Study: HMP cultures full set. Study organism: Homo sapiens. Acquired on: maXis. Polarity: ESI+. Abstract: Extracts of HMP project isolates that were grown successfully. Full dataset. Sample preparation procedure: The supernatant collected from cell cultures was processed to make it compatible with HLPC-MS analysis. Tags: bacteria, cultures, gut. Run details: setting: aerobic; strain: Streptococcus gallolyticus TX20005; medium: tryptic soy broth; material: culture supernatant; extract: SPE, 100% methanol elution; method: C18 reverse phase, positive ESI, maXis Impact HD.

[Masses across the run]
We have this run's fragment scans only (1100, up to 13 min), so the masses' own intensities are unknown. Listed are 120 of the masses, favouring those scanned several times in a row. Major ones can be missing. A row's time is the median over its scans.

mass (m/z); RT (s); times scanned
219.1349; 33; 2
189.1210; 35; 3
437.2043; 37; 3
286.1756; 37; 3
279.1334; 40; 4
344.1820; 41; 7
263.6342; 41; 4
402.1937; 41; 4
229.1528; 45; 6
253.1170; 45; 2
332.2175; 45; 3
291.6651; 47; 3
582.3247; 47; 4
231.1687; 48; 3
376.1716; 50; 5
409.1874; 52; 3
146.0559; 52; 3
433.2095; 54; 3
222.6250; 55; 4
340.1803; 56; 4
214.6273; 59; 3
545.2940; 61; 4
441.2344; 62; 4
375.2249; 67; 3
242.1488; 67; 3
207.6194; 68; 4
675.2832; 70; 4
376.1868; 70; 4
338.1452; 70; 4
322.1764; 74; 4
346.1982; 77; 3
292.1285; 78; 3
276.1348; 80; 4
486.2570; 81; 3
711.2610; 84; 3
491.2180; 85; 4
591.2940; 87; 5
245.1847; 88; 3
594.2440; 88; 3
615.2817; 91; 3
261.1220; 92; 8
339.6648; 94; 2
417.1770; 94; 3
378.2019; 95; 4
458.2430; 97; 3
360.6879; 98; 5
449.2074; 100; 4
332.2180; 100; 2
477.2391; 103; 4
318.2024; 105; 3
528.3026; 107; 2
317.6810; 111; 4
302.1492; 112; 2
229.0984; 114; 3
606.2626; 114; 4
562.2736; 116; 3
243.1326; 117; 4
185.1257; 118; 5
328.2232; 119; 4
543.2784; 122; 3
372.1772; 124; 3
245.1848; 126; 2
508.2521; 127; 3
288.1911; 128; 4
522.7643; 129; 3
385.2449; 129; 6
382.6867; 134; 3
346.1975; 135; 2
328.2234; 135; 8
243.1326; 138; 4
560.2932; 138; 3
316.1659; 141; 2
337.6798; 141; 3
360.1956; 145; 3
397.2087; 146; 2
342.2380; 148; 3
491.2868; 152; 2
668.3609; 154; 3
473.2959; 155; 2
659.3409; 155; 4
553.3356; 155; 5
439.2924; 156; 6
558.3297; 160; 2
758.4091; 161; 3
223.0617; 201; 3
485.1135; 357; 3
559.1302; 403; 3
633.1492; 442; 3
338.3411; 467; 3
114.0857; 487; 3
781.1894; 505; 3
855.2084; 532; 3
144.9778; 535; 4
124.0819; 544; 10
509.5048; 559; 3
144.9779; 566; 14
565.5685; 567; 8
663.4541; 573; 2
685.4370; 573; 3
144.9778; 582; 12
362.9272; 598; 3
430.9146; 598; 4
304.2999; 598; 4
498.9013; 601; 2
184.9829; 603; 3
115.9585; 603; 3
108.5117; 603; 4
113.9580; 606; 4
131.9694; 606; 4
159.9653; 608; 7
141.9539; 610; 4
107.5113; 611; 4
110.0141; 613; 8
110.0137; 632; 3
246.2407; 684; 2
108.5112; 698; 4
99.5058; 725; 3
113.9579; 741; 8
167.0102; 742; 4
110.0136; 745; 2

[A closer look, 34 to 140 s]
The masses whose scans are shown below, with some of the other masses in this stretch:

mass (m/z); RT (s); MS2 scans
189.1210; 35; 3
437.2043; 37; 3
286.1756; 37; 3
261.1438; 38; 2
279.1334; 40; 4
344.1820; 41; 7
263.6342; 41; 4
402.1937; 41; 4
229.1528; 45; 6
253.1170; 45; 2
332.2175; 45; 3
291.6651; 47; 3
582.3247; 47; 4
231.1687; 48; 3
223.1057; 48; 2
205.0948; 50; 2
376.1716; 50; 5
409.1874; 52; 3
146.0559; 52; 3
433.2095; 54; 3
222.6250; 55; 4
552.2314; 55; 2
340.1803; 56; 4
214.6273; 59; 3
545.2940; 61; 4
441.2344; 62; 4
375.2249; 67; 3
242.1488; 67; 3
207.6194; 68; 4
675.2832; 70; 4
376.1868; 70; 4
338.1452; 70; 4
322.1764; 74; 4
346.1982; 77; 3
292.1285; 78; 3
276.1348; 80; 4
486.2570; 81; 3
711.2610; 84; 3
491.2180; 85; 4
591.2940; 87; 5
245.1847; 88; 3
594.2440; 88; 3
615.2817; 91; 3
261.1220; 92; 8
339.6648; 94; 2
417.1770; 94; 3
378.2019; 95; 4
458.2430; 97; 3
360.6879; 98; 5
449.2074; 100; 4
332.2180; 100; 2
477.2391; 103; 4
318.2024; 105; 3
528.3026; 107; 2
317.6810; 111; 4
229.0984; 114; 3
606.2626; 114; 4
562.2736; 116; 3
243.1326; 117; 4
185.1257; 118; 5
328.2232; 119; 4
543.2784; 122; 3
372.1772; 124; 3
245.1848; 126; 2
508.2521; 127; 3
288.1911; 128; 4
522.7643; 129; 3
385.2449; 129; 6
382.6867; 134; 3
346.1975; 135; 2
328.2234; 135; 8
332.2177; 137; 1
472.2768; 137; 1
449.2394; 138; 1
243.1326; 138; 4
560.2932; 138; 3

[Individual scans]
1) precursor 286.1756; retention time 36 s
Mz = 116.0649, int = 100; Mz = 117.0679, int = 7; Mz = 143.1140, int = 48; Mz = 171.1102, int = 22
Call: C13H24N3O4+; most likely C13H23N3O4 as [M+H]+. No structure assigned. Some main peaks are unassigned, so the spectrum may be mixed.

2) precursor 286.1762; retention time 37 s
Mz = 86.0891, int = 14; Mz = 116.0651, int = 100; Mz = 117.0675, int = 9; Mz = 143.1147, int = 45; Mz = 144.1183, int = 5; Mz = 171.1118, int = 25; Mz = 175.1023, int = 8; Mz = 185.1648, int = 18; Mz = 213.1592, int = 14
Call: C13H24N3O4+; most likely C13H23N3O4 as [M+H]+. No structure assigned. Some main peaks are unassigned, so the spectrum may be mixed.

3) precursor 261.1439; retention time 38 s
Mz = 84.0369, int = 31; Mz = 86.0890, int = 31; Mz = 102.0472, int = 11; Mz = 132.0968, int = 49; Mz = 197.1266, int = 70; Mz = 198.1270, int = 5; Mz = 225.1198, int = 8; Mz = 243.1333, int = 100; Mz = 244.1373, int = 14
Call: C11H21N2O5+; most likely C11H20N2O5 as [M+H]+. No structure assigned. This scan alone may not settle the call. Confidence 0.91.
Peaks:
102.0472: C8H6+•
197.1266: C10H17N2O2+ loss of CH2O2 + H2O
243.1333: C11H19N2O4+ loss of H2O
Chance of each structure for C11H20N2O5 [M+H]+:
Glu-Leu, CC(C)CC(NC(=O)C(N)CCC(=O)O)C(=O)O (0.49)
glutamylisoleucine, CCC(C)C(NC(=O)C(N)CCC(=O)O)C(=O)O (0.05)
not listed (0.46)

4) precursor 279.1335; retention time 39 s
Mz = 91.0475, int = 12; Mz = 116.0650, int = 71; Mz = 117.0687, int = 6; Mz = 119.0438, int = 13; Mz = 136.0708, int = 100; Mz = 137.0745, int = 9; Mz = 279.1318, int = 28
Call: Composition C14H19N2O4+; not identified further. This scan alone may not settle the call. Some main peaks are unassigned, so the spectrum may be mixed.

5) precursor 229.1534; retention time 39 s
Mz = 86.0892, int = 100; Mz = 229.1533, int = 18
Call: Best ion formula, uncertain: C11H21N2O3+. This scan alone may not settle the call. Some main peaks are unassigned, so the spectrum may be mixed.

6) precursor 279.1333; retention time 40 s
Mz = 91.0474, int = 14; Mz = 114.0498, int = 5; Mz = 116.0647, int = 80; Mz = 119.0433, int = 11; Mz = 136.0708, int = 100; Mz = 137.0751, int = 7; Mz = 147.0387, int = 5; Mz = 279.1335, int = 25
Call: Composition C14H19N2O4+; not identified further. This scan alone may not settle the call. Some main peaks are unassigned, so the spectrum may be mixed.

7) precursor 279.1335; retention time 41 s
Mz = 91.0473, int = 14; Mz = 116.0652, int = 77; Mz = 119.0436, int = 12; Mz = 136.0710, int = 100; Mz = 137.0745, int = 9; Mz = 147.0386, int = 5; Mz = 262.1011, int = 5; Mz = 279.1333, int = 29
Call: Composition C14H19N2O4+; not identified further. This scan alone may not settle the call. Some main peaks are unassigned, so the spectrum may be mixed.

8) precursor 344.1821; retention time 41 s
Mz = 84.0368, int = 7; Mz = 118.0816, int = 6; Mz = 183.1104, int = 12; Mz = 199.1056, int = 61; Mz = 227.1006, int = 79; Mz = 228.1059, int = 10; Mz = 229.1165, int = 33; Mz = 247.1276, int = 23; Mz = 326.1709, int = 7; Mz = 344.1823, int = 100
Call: [M+H]+ of C15H25N3O6; a weak lead is Pro-Glu-Val, CC(C)C(NC(=O)C(CCC(=O)O)NC(=O)C1CCCN1)C(=O)O or something close to it. Confidence 0.62.
Peaks:
227.1006: C10H15N2O4+
229.1165: C10H17N2O4+
247.1276: C10H19N2O5+ loss of C5H7NO
326.1709: C15H24N3O5+ loss of H2O

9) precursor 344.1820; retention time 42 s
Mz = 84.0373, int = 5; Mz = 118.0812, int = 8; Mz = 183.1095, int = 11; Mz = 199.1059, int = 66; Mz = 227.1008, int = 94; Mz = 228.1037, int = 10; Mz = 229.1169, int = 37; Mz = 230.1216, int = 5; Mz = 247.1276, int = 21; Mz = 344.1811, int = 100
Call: [M+H]+ of C15H25N3O6; a weak lead is Pro-Glu-Val, CC(C)C(NC(=O)C(CCC(=O)O)NC(=O)C1CCCN1)C(=O)O or something close to it. Confidence 0.63.
Peaks:
199.1059: C9H15N2O3+
227.1008: C10H15N2O4+
229.1169: C10H17N2O4+
247.1276: C10H19N2O5+ loss of C5H7NO
344.1811: precursor

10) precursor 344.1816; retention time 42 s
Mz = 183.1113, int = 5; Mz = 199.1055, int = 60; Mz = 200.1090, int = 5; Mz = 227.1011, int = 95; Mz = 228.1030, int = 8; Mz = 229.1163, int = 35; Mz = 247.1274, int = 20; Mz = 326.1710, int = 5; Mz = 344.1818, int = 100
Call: [M+H]+ of C15H25N3O6; a weak lead is Pro-Glu-Val, CC(C)C(NC(=O)C(CCC(=O)O)NC(=O)C1CCCN1)C(=O)O or something close to it. Confidence 0.63.
Peaks:
183.1113: C9H15N2O2+
227.1011: C10H15N2O4+
229.1163: C10H17N2O4+
247.1274: C10H19N2O5+ loss of C5H7NO
326.1710: C15H24N3O5+ loss of H2O
344.1818: precursor

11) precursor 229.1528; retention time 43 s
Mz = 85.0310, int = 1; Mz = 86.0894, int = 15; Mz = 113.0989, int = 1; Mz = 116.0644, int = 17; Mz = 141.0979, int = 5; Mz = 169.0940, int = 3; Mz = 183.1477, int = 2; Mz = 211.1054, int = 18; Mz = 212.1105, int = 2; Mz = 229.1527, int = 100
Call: Best ion formula, uncertain: C11H21N2O3+. This scan alone may not settle the call.

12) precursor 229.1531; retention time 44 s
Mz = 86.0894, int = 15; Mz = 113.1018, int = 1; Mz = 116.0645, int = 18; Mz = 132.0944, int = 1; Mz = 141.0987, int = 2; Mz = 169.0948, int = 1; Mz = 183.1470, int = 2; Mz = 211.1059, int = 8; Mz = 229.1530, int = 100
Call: Best ion formula, uncertain: C11H21N2O3+. This scan alone may not settle the call.

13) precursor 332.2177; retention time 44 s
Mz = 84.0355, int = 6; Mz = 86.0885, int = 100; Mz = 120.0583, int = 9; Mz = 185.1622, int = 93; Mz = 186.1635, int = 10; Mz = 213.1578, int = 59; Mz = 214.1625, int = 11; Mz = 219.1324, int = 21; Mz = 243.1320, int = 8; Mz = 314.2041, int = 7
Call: C15H30N3O5+; most likely C15H29N3O5 as [M+H]+. No structure assigned.

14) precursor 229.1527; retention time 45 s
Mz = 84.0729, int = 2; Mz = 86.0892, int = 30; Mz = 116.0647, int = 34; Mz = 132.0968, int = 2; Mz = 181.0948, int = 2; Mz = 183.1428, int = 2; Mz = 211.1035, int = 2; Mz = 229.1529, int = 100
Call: Best ion formula, uncertain: C11H21N2O3+. This scan alone may not settle the call.

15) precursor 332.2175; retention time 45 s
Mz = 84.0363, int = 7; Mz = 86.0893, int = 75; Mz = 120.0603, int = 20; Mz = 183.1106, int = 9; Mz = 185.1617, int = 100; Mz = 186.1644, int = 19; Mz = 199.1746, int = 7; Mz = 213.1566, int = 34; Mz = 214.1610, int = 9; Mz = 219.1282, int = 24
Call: Composition C15H30N3O5+; not identified further. This scan alone may not settle the call. Some main peaks are unassigned, so the spectrum may be mixed.

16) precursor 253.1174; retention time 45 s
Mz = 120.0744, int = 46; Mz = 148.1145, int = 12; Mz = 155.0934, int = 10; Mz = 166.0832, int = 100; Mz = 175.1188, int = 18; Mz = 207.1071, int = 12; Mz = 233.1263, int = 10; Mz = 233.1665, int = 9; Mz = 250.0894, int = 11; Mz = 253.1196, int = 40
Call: Composition C12H17N2O4+; not identified further. This scan alone may not settle the call. Some main peaks are unassigned, so the spectrum may be mixed.

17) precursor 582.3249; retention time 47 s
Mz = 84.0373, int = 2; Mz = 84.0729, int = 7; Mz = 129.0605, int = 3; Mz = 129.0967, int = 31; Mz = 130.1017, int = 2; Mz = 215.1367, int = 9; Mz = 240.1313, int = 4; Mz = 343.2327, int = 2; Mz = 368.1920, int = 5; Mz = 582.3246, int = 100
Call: C26H44N7O8+; most likely C26H43N7O8 as [M+H]+. No structure assigned.

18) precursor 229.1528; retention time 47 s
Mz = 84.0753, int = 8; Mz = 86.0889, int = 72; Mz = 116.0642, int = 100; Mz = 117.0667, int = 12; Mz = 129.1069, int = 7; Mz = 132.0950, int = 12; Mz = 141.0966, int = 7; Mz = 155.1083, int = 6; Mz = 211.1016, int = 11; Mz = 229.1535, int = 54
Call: Best ion formula, uncertain: C11H21N2O3+. This scan alone may not settle the call. Some main peaks are unassigned, so the spectrum may be mixed.

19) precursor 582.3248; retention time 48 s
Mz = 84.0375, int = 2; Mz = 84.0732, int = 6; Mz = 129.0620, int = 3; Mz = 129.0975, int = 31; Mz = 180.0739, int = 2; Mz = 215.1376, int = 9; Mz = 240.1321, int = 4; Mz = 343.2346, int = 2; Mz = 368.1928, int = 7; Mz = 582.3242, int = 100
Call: C26H44N7O8+; most likely C26H43N7O8 as [M+H]+. No structure assigned.

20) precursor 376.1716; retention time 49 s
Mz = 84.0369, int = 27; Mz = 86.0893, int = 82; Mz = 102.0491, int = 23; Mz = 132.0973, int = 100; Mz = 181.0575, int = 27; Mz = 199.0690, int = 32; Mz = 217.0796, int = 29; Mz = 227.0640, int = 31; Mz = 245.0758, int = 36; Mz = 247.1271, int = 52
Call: C15H26N3O8+; most likely C15H25N3O8 as [M+H]+. No structure assigned. Confidence 0.96.
Peaks:
217.0796: C8H13N2O5+
227.0640: C9H11N2O5+
245.0758: C9H13N2O6+
247.1271: C10H19N2O5+

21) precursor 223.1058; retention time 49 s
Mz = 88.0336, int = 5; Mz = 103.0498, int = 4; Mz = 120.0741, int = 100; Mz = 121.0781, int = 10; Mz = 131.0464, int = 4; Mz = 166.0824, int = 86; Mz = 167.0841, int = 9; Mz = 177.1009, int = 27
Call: Composition C11H15N2O3+; not identified further. This scan alone may not settle the call. Some main peaks are unassigned, so the spectrum may be mixed.

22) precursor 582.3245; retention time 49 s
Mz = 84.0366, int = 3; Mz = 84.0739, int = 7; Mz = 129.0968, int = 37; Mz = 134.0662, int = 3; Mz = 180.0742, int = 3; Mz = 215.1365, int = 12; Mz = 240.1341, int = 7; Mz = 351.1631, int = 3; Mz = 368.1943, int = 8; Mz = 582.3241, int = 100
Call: C26H44N7O8+; most likely C26H43N7O8 as [M+H]+. No structure assigned.

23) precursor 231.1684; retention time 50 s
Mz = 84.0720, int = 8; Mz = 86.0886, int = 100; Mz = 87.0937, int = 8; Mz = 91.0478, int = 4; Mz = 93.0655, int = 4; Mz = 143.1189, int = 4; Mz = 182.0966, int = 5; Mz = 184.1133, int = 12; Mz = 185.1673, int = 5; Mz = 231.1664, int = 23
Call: Best ion formula, uncertain: C11H23N2O3+. This scan alone may not settle the call. Some main peaks are unassigned, so the spectrum may be mixed.

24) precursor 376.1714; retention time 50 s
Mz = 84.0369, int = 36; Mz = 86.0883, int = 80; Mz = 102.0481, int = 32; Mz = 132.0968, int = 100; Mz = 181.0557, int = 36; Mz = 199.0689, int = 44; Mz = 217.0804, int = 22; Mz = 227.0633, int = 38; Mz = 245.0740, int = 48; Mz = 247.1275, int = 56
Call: C15H26N3O8+; most likely C15H25N3O8 as [M+H]+. No structure assigned.

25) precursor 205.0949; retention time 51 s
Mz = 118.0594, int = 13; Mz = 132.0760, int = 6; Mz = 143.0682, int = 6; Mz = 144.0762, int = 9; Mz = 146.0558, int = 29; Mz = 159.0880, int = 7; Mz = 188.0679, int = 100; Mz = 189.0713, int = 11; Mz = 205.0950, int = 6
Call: Mass differences fit NH3 to 188.0679. Formula candidates: C9H12F3N2+ 0.31. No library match.

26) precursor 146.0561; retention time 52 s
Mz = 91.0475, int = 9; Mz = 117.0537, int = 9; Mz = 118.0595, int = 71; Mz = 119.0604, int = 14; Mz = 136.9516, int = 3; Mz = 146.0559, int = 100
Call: Formula candidates: C4H8N3O3+ 0.13. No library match.

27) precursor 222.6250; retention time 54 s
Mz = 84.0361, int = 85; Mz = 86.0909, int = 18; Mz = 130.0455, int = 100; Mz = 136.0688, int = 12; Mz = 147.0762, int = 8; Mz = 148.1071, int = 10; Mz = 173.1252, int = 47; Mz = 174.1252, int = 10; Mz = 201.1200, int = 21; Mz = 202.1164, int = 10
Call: No confident formula. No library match.

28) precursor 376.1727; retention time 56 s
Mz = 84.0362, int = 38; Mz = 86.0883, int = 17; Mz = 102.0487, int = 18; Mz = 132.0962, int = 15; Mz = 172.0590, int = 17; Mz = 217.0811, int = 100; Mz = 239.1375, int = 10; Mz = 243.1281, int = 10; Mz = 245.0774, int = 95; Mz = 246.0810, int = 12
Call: C15H26N3O8+; most likely C15H25N3O8 as [M+H]+. No structure assigned. This scan alone may not settle the call. Confidence 0.77.
Peaks:
172.0590: C7H10NO4+
217.0811: C8H13N2O5+
239.1375: C12H19N2O3+
245.0774: C9H13N2O6+

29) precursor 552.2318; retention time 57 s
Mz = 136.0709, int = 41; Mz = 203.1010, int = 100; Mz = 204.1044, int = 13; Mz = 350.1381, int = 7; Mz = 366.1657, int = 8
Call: [M+H]+ of C24H33N5O10; a weak lead is CC(NC(=O)C(N)CC(=O)O)C(=O)NC(Cc1ccc(O)cc1)C(=O)N1CCCC1C(=O)NC(CO)C(=O)O or something close to it. Confidence 0.54.
Peaks:
136.0709: C3H10N3O3+
203.1010: C8H15N2O4+
350.1381: C21H20NO4+
366.1657: C17H24N3O6+

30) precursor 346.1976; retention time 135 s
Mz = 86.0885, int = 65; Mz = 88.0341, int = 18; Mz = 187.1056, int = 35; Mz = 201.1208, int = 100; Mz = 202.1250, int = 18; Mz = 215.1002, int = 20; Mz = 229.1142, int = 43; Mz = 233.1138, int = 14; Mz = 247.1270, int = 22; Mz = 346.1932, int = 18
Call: Best ion formula, uncertain: C15H28N3O6+. This scan alone may not settle the call. Some main peaks are unassigned, so the spectrum may be mixed.

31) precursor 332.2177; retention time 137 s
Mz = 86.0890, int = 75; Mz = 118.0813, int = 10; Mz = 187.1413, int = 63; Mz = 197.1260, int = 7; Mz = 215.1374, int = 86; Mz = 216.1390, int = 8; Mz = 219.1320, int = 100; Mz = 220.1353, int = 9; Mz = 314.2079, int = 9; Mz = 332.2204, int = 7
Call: C15H30N3O5+; most likely C15H29N3O5 as [M+H]+. No structure assigned. This scan alone may not settle the call. Confidence 0.92.
Peaks:
215.1374: C10H19N2O3+
219.1320: C9H19N2O4+
314.2079: C15H28N3O4+ loss of H2O
332.2204: precursor

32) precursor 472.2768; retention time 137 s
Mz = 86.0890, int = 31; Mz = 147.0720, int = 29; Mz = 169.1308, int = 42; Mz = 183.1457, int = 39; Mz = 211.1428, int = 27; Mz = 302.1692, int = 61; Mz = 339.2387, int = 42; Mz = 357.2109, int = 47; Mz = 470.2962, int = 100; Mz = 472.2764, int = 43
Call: C21H38N5O7+; most likely C21H37N5O7 as [M+H]+. No structure assigned. Confidence 0.94.
Peaks:
211.1428: C11H19N2O2+
302.1692: C13H24N3O5+
357.2109: C16H29N4O5+
472.2764: precursor

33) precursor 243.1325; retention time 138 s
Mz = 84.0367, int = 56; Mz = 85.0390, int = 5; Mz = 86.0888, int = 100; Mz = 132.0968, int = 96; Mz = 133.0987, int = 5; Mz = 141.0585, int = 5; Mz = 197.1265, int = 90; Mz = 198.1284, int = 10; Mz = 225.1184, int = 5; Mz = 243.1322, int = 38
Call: Best ion formula, uncertain: C11H19N2O4+. Some main peaks are unassigned, so the spectrum may be mixed.

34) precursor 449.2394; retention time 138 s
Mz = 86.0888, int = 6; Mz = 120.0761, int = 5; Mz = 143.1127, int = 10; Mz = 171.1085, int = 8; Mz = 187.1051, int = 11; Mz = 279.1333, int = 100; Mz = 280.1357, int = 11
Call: Best ion formula, uncertain: C22H33N4O6+. Confidence 0.51.
Peaks:
120.0761: C3H10N3O2+
279.1333: C14H19N2O4+

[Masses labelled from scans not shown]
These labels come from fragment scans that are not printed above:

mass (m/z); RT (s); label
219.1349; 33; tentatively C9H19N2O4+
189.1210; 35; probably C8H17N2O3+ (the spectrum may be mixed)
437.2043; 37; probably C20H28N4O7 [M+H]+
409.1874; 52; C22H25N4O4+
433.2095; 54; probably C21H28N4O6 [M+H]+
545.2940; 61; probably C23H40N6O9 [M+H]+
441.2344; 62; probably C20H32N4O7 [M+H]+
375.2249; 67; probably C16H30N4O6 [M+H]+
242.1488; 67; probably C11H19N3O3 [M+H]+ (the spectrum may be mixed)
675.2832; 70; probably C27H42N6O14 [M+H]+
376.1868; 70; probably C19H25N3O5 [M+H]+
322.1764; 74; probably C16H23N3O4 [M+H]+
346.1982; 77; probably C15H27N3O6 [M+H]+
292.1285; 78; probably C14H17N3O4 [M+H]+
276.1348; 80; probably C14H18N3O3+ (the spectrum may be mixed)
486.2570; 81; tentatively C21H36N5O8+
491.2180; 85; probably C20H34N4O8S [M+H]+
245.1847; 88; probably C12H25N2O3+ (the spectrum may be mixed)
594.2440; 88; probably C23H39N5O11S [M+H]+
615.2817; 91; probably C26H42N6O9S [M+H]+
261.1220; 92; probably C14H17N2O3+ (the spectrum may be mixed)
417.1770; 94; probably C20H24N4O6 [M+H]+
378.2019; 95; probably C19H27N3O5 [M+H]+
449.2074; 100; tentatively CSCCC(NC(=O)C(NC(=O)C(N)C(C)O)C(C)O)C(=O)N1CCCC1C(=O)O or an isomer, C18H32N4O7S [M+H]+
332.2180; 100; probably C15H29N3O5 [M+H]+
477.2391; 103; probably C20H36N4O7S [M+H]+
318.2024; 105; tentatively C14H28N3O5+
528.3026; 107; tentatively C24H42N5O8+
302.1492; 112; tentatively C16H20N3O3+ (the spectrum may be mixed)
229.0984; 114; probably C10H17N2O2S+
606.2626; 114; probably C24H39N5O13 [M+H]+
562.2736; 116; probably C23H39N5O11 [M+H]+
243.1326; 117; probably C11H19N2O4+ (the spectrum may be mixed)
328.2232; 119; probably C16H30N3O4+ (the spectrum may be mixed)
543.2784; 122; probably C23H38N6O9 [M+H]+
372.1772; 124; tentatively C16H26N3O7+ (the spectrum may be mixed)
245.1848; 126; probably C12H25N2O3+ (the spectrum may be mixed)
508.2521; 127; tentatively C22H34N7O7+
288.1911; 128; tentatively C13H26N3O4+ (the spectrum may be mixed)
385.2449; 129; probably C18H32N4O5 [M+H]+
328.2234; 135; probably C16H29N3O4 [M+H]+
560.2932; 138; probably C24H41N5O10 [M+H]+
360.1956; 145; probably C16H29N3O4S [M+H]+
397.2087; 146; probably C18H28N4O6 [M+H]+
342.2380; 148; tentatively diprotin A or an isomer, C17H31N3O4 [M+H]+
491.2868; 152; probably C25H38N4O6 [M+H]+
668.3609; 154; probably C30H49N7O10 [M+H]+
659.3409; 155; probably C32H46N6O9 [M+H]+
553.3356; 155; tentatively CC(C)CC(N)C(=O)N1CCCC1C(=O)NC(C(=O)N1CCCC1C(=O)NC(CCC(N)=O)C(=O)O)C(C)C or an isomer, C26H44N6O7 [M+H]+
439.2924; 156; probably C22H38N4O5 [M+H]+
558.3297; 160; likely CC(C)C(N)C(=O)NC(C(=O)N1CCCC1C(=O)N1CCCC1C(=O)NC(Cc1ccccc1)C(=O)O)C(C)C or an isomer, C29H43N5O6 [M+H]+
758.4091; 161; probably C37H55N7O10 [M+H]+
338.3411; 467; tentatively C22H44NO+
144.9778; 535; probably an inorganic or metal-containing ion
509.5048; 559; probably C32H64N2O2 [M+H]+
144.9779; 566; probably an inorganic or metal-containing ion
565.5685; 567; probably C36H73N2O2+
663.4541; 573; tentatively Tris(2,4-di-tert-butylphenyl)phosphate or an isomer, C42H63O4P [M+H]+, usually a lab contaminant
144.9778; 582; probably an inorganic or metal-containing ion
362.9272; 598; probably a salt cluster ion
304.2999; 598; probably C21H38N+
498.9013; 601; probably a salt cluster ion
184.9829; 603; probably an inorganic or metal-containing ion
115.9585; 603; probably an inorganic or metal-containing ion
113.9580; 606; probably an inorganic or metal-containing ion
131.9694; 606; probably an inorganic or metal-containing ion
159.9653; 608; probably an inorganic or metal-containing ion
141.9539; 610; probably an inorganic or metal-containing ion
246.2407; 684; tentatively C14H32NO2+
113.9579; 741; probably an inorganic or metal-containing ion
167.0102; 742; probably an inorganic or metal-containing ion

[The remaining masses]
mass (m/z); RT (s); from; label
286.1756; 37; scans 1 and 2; probably C13H23N3O4 [M+H]+ (the spectrum may be mixed)
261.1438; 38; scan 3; probably C11H20N2O5 [M+H]+
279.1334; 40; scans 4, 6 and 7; probably C14H19N2O4+ (the spectrum may be mixed)
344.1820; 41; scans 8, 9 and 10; tentatively Pro-Glu-Val or an isomer, C15H25N3O6 [M+H]+
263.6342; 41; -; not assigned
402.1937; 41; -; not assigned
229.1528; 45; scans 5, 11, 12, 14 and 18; tentatively C11H21N2O3+ (the spectrum may be mixed)
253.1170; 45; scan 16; probably C12H17N2O4+ (the spectrum may be mixed)
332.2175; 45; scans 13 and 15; probably C15H29N3O5 [M+H]+
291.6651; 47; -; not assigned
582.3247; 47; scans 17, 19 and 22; probably C26H43N7O8 [M+H]+
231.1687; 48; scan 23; tentatively C11H23N2O3+ (the spectrum may be mixed)
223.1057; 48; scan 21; probably C11H15N2O3+ (the spectrum may be mixed)
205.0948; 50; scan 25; not assigned
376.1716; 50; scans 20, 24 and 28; probably C15H25N3O8 [M+H]+
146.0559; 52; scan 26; not assigned
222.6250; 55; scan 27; not assigned
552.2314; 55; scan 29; tentatively CC(NC(=O)C(N)CC(=O)O)C(=O)NC(Cc1ccc(O)cc1)C(=O)N1CCCC1C(=O)NC(CO)C(=O)O or an isomer, C24H33N5O10 [M+H]+
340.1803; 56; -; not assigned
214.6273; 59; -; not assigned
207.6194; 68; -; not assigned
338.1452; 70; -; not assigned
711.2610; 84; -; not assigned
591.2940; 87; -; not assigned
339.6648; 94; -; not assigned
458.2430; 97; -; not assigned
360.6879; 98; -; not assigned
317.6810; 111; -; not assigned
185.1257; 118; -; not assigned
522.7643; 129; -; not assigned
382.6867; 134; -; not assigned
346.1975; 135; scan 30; tentatively C15H28N3O6+ (the spectrum may be mixed)
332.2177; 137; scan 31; probably C15H29N3O5 [M+H]+
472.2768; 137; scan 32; probably C21H37N5O7 [M+H]+
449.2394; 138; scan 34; tentatively C22H33N4O6+
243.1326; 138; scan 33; tentatively C11H19N2O4+ (the spectrum may be mixed)
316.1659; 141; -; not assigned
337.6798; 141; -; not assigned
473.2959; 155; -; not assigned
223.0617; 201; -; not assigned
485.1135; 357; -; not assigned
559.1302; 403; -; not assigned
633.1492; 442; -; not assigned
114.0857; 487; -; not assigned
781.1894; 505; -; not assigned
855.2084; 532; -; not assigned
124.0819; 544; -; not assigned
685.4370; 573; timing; probably [M+Na]+ of the molecule that gives 663.4541 (tentatively Tris(2,4-di-tert-butylphenyl)phosphate or an isomer), usually a lab contaminant
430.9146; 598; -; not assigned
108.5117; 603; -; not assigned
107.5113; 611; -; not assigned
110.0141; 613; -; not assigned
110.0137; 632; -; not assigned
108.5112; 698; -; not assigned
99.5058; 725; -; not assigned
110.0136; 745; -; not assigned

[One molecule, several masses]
- At 573 s, 2 masses probably come from one molecule, tentatively Tris(2,4-di-tert-butylphenyl)phosphate or an isomer (C42H63O4P), usually a lab contaminant: 663.4541 [M+H]+ and 685.4370 [M+Na]+.